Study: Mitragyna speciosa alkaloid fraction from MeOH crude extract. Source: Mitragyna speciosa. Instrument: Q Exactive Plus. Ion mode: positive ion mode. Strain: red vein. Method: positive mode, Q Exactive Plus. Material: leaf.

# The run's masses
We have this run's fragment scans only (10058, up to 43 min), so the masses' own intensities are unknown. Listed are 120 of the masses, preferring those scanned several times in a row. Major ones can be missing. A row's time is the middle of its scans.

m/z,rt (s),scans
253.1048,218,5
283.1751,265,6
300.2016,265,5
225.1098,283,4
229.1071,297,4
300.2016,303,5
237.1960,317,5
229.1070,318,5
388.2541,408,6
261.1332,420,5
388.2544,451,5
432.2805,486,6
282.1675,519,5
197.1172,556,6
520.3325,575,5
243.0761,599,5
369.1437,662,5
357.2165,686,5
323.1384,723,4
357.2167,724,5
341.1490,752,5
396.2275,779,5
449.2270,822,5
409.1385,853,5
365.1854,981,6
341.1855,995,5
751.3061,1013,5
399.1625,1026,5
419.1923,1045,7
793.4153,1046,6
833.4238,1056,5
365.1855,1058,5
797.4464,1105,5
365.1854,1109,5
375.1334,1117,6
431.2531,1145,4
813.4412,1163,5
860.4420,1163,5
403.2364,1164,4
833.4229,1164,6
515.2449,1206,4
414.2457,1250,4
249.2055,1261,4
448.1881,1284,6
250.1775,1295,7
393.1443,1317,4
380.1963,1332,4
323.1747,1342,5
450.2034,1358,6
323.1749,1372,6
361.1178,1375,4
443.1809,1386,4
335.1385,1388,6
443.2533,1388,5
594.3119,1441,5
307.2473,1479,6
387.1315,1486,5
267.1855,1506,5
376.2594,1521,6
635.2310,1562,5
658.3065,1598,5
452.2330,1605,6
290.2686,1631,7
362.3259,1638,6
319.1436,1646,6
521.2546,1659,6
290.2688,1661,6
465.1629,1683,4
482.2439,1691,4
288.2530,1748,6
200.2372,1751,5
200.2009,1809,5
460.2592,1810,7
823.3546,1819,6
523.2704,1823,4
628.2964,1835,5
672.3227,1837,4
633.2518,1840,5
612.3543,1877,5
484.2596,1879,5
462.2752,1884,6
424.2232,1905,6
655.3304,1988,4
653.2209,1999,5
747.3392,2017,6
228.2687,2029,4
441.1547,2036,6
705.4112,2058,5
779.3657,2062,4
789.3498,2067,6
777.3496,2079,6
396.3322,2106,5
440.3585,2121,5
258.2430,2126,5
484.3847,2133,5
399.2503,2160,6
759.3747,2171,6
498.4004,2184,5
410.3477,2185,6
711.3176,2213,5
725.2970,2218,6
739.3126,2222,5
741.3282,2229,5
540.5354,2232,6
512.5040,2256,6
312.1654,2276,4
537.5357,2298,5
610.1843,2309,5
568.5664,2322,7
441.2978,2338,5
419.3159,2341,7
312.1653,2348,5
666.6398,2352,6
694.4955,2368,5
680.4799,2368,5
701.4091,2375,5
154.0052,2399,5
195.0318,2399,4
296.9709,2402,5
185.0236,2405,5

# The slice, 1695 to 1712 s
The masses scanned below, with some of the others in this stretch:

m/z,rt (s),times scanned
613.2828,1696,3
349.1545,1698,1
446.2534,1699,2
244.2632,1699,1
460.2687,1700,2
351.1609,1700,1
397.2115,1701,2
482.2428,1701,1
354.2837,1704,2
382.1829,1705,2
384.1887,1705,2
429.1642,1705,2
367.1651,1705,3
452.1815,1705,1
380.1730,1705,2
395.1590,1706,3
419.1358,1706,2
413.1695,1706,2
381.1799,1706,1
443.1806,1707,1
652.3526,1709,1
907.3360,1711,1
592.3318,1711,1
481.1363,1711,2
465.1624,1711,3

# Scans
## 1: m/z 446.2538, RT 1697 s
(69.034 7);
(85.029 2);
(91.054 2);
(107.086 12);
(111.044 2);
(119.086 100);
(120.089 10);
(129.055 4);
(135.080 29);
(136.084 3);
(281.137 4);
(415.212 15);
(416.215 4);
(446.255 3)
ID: C25H36NO6+; most likely C25H32O6 as [M+NH4]+. No structure assigned. (p = 0.89).
Candidates for C25H32O6 [M+NH4]+, with the chance of each: 13% Cc1ccc(C2OC(C(O)CO)C3OC(c4ccc(C)c(C)c4)OC(C)C3O2)cc1C; 9% Cc1ccc(C2OC3COC(c4ccc(C(C)C)cc4)OC3C(C(O)CO)O2)cc1C; 5% Cc1ccc(C2OCC3OC(c4ccc(C(C)C)cc4)OC(C(O)CO)C3O2)cc1C; 73% something else
Assigned peaks: 69.034: C4H5O+; 107.086: C8H11+; 119.086: C9H11+; 135.080: C9H11O+; 415.212: C24H31O6+ loss of CH5N; 446.255: C25H36NO6+ (precursor)

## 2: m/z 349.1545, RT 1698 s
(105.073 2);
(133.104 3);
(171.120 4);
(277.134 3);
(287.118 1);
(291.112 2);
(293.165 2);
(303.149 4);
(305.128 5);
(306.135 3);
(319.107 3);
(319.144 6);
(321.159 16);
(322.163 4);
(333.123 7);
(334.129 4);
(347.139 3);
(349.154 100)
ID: C21H21N2O3+; most likely C21H20N2O3 as [M+H]+. No structure assigned. (p = 0.94).
Assigned peaks: 277.134: C18H17N2O+ loss of C3H4O2; 287.118: C19H15N2O+ loss of C2H6O2; 291.112: C18H15N2O2+ loss of C3H6O; 293.165: C19H21N2O+ loss of C2O2; 303.149: C20H19N2O+ loss of CH2O2; 305.128: C19H17N2O2+ loss of C2H4O; 306.135: C19H18N2O2+•; 319.107: C19H15N2O3+ loss of C2H6; 319.144: C20H19N2O2+ loss of CH2O; 321.159: C20H21N2O2+ loss of CO; 333.123: C20H17N2O3+ loss of CH4; 349.154: C21H21N2O3+ (precursor)

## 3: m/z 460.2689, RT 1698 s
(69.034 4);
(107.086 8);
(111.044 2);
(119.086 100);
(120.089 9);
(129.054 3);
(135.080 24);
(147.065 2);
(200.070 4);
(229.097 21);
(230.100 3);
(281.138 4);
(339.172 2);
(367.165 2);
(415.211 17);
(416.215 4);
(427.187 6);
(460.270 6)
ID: Losses from the precursor: C2H7N to 415.211. Fragments with one fitting formula: 119.086 C9H11+, 107.086 C8H11+.

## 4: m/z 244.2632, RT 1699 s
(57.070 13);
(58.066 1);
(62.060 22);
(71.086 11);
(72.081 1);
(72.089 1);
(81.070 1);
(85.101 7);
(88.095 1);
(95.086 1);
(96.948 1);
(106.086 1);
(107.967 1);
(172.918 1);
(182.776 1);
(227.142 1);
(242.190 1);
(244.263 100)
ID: The ion is C15H34NO+. (p = 1.00).
Assigned peaks: 57.070: C4H9+; 62.060: C2H8NO+; 71.086: C5H11+; 85.101: C6H13+; 95.086: C7H11+; 244.263: C15H34NO+ (precursor)

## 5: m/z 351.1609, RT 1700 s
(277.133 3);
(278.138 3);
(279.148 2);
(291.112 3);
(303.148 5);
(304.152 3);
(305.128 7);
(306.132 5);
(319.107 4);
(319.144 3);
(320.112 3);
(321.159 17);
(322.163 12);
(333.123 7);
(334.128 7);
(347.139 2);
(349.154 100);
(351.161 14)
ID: Best ion formula, uncertain: C21H21N2O3+. What was isolated is the M+2 isotope of that ion. (p = 0.71)

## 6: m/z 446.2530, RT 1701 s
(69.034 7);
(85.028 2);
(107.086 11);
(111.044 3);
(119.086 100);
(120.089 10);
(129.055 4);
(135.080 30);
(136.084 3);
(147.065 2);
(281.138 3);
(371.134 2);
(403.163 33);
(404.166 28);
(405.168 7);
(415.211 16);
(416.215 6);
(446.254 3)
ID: C25H36NO6+; most likely C25H32O6 as [M+NH4]+. No structure assigned. (p = 0.86).
Candidates for C25H32O6 [M+NH4]+, with the chance of each: 13% Cc1ccc(C2OC(C(O)CO)C3OC(c4ccc(C)c(C)c4)OC(C)C3O2)cc1C; 9% Cc1ccc(C2OC3COC(c4ccc(C(C)C)cc4)OC3C(C(O)CO)O2)cc1C; 5% Cc1ccc(C2OCC3OC(c4ccc(C(C)C)cc4)OC(C(O)CO)C3O2)cc1C; 73% something else
Assigned peaks: 69.034: C4H5O+; 107.086: C8H11+; 119.086: C9H11+; 135.080: C9H11O+; 415.211: C24H31O6+ loss of CH5N; 446.254: C25H36NO6+ (precursor)

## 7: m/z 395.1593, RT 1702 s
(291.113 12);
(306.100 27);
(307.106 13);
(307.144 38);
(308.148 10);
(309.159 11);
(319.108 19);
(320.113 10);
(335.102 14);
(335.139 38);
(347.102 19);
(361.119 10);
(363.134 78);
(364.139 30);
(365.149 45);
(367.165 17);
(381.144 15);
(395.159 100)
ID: C22H23N2O5+; most likely C22H22N2O5 as [M+H]+. No structure assigned. (p = 0.86).
Assigned peaks: 291.113: C18H15N2O2+; 306.100: C18H14N2O3+•; 307.144: C19H19N2O2+ loss of C3H4O3; 309.159: C19H21N2O2+ loss of C3H2O3; 319.108: C19H15N2O3+ loss of C3H8O2; 335.102: C19H15N2O4+ loss of C3H8O; 335.139: C20H19N2O3+ loss of C2H4O2; 347.102: C20H15N2O4+; 361.119: C21H17N2O4+; 363.134: C21H19N2O4+ loss of CH4O; 365.149: C21H21N2O4+ loss of CH2O; 367.165: C21H23N2O4+ loss of CO; 381.144: C21H21N2O5+ loss of CH2; 395.159: C22H23N2O5+ (precursor)

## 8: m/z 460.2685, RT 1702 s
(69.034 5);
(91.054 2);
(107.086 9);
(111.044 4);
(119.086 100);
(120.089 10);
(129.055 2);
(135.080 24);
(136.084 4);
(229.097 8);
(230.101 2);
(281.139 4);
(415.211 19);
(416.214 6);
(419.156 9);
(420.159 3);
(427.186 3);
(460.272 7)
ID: Losses from the precursor: C2H7N to 415.211. Fragments with one fitting formula: 119.086 C9H11+, 107.086 C8H11+.

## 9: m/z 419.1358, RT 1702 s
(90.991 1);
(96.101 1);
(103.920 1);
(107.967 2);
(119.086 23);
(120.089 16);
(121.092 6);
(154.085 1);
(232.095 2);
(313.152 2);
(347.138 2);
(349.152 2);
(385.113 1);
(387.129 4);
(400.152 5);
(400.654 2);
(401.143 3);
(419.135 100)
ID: C22H24KN2O4+; most likely C22H24N2O4 as [M+K]+. No structure assigned. This ion alone may not settle the call. (p = 0.79).
Assigned peaks: 119.086: C9H11+; 154.085: C8H12NO2+; 419.135: C22H24KN2O4+ (precursor)

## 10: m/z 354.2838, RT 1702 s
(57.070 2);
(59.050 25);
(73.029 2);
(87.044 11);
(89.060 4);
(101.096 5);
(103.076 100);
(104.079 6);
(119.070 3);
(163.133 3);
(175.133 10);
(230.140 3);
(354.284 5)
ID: C17H40NO6+; most likely C17H36O6 as [M+NH4]+. No structure assigned. (p = 0.94). Class: Organooxygen compounds.
Candidates for C17H36O6 [M+NH4]+, with the chance of each: 42% CCCCOCCOCCOCOCCOCCOCCCC; 58% something else
Assigned peaks: 59.050: C3H7O+; 87.044: C4H7O2+; 101.096: C6H13O+; 103.076: C5H11O2+; 175.133: C9H19O3+; 354.284: C17H40NO6+ (precursor)

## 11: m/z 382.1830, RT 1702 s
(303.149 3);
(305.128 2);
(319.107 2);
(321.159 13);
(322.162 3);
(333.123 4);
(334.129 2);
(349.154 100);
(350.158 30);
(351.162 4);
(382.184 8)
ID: C22H25N2O4+; most likely C22H24N2O4 as [M+H]+. No structure assigned. What was isolated is the M+1 isotope of that ion. (p = 0.87)

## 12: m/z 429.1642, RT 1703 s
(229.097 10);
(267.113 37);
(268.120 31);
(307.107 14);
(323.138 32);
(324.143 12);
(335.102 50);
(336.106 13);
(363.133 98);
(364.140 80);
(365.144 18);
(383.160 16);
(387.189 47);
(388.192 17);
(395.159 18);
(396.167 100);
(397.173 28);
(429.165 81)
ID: Losses from the precursor: CH2O2 to 383.160, C6H10O5 to 267.113.

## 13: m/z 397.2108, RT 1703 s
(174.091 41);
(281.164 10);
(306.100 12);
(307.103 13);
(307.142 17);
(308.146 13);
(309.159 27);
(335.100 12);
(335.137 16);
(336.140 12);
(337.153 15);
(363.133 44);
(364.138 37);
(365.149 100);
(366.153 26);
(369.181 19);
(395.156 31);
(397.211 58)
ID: The ion is C23H29N2O4+. A better scan would help confirm this.

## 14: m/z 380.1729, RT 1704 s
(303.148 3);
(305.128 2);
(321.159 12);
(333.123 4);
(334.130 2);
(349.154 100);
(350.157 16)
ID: No annotation.

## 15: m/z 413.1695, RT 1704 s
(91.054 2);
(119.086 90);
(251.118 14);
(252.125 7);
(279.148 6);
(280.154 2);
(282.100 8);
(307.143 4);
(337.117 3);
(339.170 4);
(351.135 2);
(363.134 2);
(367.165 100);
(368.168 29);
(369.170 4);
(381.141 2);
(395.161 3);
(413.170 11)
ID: C22H25N2O6+; most likely C22H24N2O6 as [M+H]+. No structure assigned. (p = 0.72).
Assigned peaks: 119.086: C9H11+; 251.118: C16H15N2O+; 252.125: C13H18NO4+; 279.148: C18H19N2O+; 339.170: C20H23N2O3+ loss of C2H2O3; 367.165: C21H23N2O4+ loss of CH2O2; 413.170: C22H25N2O6+ (precursor)

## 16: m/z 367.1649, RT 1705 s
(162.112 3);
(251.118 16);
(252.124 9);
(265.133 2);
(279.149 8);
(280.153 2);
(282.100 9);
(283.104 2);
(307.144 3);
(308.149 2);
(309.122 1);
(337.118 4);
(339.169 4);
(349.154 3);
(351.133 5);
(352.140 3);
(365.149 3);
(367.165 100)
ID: The ion is C21H23N2O4+. May be an in-source fragment. (p = 1.00).
Assigned peaks: 162.112: C7H16NO3+; 251.118: C16H15N2O+; 252.124: C13H18NO4+; 265.133: C17H17N2O+; 279.149: C18H19N2O+ loss of C3H4O3; 282.100: C16H14N2O3+•; 307.144: C19H19N2O2+ loss of C2H4O2; 309.122: C18H17N2O3+ loss of C3H6O; 337.118: C19H17N2O4+ loss of C2H6; 339.169: C20H23N2O3+ loss of CO; 349.154: C21H21N2O3+ loss of H2O; 351.133: C20H19N2O4+ loss of CH4; 367.165: C21H23N2O4+ (precursor)

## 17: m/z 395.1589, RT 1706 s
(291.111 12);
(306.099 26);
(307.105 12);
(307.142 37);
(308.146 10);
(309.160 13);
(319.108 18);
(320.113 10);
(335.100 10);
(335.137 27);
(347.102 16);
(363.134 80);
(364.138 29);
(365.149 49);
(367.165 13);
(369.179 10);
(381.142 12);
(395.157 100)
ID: Losses from the precursor: CO to 367.165, CH2O to 365.149, CH4O to 363.134, C2H4O2 to 335.137.

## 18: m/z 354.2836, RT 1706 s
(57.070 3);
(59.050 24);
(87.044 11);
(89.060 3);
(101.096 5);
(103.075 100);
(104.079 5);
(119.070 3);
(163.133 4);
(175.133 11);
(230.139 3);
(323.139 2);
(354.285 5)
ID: C17H40NO6+; most likely C17H36O6 as [M+NH4]+. No structure assigned. (p = 0.94). Class: Organooxygen compounds.
Candidates for C17H36O6 [M+NH4]+, with the chance of each: 42% CCCCOCCOCCOCOCCOCCOCCCC; 58% something else
Assigned peaks: 59.050: C3H7O+; 87.044: C4H7O2+; 101.096: C6H13O+; 103.075: C5H11O2+; 175.133: C9H19O3+; 354.285: C17H40NO6+ (precursor)

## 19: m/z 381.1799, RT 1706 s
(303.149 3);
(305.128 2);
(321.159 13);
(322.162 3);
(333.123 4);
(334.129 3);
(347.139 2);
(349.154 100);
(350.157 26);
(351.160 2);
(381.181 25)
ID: C22H25N2O4+; most likely C22H24N2O4 as [M+H]+. No structure assigned. (p = 0.97).
Candidates for C22H24N2O4 [M+H]+, with the chance of each: 8% CCC12C=CC(=O)N3CCC4(C(=C(C(=O)OC)C1)Nc1cc(OC)ccc14)C32; 4% CCC12C=CCN3CCC4(C(=Nc5cc(OC)ccc54)C(C(=O)OC)C1=O)C32; 88% something else
Assigned peaks: 321.159: C20H21N2O2+ loss of C2H4O2; 333.123: C20H17N2O3+; 349.154: C21H21N2O3+ loss of CH4O; 381.181: C22H25N2O4+ (precursor)

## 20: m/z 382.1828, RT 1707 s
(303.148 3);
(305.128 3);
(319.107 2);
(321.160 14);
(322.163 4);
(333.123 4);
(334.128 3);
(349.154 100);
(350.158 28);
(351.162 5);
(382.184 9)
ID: C22H25N2O4+; most likely C22H24N2O4 as [M+H]+. No structure assigned. What was isolated is the M+1 isotope of that ion. (p = 0.86)

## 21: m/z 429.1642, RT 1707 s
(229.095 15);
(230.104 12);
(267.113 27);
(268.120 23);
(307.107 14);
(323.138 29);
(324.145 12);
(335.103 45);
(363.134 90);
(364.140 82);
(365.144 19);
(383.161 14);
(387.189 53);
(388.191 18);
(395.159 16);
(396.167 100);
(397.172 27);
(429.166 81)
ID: Losses from the precursor: CH2O2 to 383.161, C6H10O5 to 267.113.

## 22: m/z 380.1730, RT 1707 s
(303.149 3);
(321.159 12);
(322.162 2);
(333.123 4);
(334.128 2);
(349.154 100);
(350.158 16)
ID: Precursor ion composition C17H23FN5O4+; no structure assigned.
Assigned peaks: 349.154: C16H20FN5O3+•

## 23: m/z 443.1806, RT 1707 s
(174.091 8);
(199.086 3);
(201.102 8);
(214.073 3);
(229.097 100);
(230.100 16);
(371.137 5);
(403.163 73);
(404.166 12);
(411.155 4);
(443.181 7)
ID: Unassigned.

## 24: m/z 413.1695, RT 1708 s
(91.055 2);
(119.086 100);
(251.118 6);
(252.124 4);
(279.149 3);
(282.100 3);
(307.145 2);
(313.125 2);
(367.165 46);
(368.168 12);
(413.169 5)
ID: C22H25N2O6+; most likely C22H24N2O6 as [M+H]+. No structure assigned. (p = 0.72).
Assigned peaks: 119.086: C9H11+; 251.118: C16H15N2O+; 367.165: C21H23N2O4+ loss of CH2O2; 413.169: C22H25N2O6+ (precursor)

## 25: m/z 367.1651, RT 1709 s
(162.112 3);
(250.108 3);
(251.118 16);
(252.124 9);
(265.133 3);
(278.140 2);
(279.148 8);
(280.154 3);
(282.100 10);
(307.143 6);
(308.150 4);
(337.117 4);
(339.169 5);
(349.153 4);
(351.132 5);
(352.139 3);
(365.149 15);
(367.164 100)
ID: The ion is C21H23N2O4+. May be an in-source fragment. (p = 1.00).
Assigned peaks: 162.112: C7H16NO3+; 250.108: C13H16NO4+; 251.118: C16H15N2O+; 252.124: C13H18NO4+; 265.133: C17H17N2O+; 278.140: C15H20NO4+ loss of C6H3N; 279.148: C18H19N2O+ loss of C3H4O3; 282.100: C16H14N2O3+•; 307.143: C19H19N2O2+ loss of C2H4O2; 337.117: C19H17N2O4+ loss of C2H6; 339.169: C20H23N2O3+ loss of CO; 367.164: C21H23N2O4+ (precursor)

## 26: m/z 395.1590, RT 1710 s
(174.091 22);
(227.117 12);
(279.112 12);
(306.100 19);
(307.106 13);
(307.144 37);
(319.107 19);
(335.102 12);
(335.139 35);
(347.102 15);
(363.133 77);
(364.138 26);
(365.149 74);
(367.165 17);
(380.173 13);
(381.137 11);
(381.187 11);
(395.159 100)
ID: C22H23N2O5+; most likely C22H22N2O5 as [M+H]+. No structure assigned. (p = 0.86).
Assigned peaks: 174.091: C11H12NO+; 227.117: C14H15N2O+; 279.112: C17H15N2O2+; 306.100: C18H14N2O3+•; 307.144: C19H19N2O2+ loss of C3H4O3; 319.107: C19H15N2O3+ loss of C3H8O2; 335.102: C19H15N2O4+ loss of C3H8O; 335.139: C20H19N2O3+ loss of C2H4O2; 347.102: C20H15N2O4+; 363.133: C21H19N2O4+ loss of CH4O; 365.149: C21H21N2O4+ loss of CH2O; 367.165: C21H23N2O4+ loss of CO; 395.159: C22H23N2O5+ (precursor)

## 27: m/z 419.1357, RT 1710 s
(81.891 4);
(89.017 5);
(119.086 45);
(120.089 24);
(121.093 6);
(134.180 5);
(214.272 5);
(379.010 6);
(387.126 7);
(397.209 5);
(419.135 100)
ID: C22H24KN2O4+; most likely C22H24N2O4 as [M+K]+. No structure assigned. This ion alone may not settle the call. (p = 0.79).
Assigned peaks: 119.086: C9H11+; 419.135: C22H24KN2O4+ (precursor)

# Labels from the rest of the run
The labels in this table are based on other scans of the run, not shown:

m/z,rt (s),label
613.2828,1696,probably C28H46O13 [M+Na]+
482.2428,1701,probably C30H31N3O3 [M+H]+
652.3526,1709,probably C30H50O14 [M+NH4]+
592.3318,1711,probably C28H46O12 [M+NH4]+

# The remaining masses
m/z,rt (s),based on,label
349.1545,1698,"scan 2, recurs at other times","probably C21H20N2O3 [M+H]+ (perhaps background, or a peak's tail)"
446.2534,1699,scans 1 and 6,probably C25H32O6 [M+NH4]+
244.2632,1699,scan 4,C15H34NO+
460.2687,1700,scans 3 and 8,unknown
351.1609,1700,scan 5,perhaps an isotope peak of C21H21N2O3+
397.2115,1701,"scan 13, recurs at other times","probably C23H29N2O4+ (perhaps background, or a peak's tail)"
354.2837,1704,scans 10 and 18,probably C17H36O6 [M+NH4]+
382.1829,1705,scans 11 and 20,perhaps an isotope peak of C22H25N2O4+
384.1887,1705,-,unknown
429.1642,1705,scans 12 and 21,unknown
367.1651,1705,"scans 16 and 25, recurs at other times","C21H23N2O4+ (perhaps background, or a peak's tail)"
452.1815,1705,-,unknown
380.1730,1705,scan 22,C17H23FN5O4+
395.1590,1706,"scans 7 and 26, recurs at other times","probably C22H22N2O5 [M+H]+ (perhaps background, or a peak's tail)"
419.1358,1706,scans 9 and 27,probably C22H24N2O4 [M+K]+
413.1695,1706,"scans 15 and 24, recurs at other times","probably C22H24N2O6 [M+H]+ (perhaps background, or a peak's tail)"
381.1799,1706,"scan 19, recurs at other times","probably C22H24N2O4 [M+H]+ (perhaps background, or a peak's tail)"
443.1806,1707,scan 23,unknown
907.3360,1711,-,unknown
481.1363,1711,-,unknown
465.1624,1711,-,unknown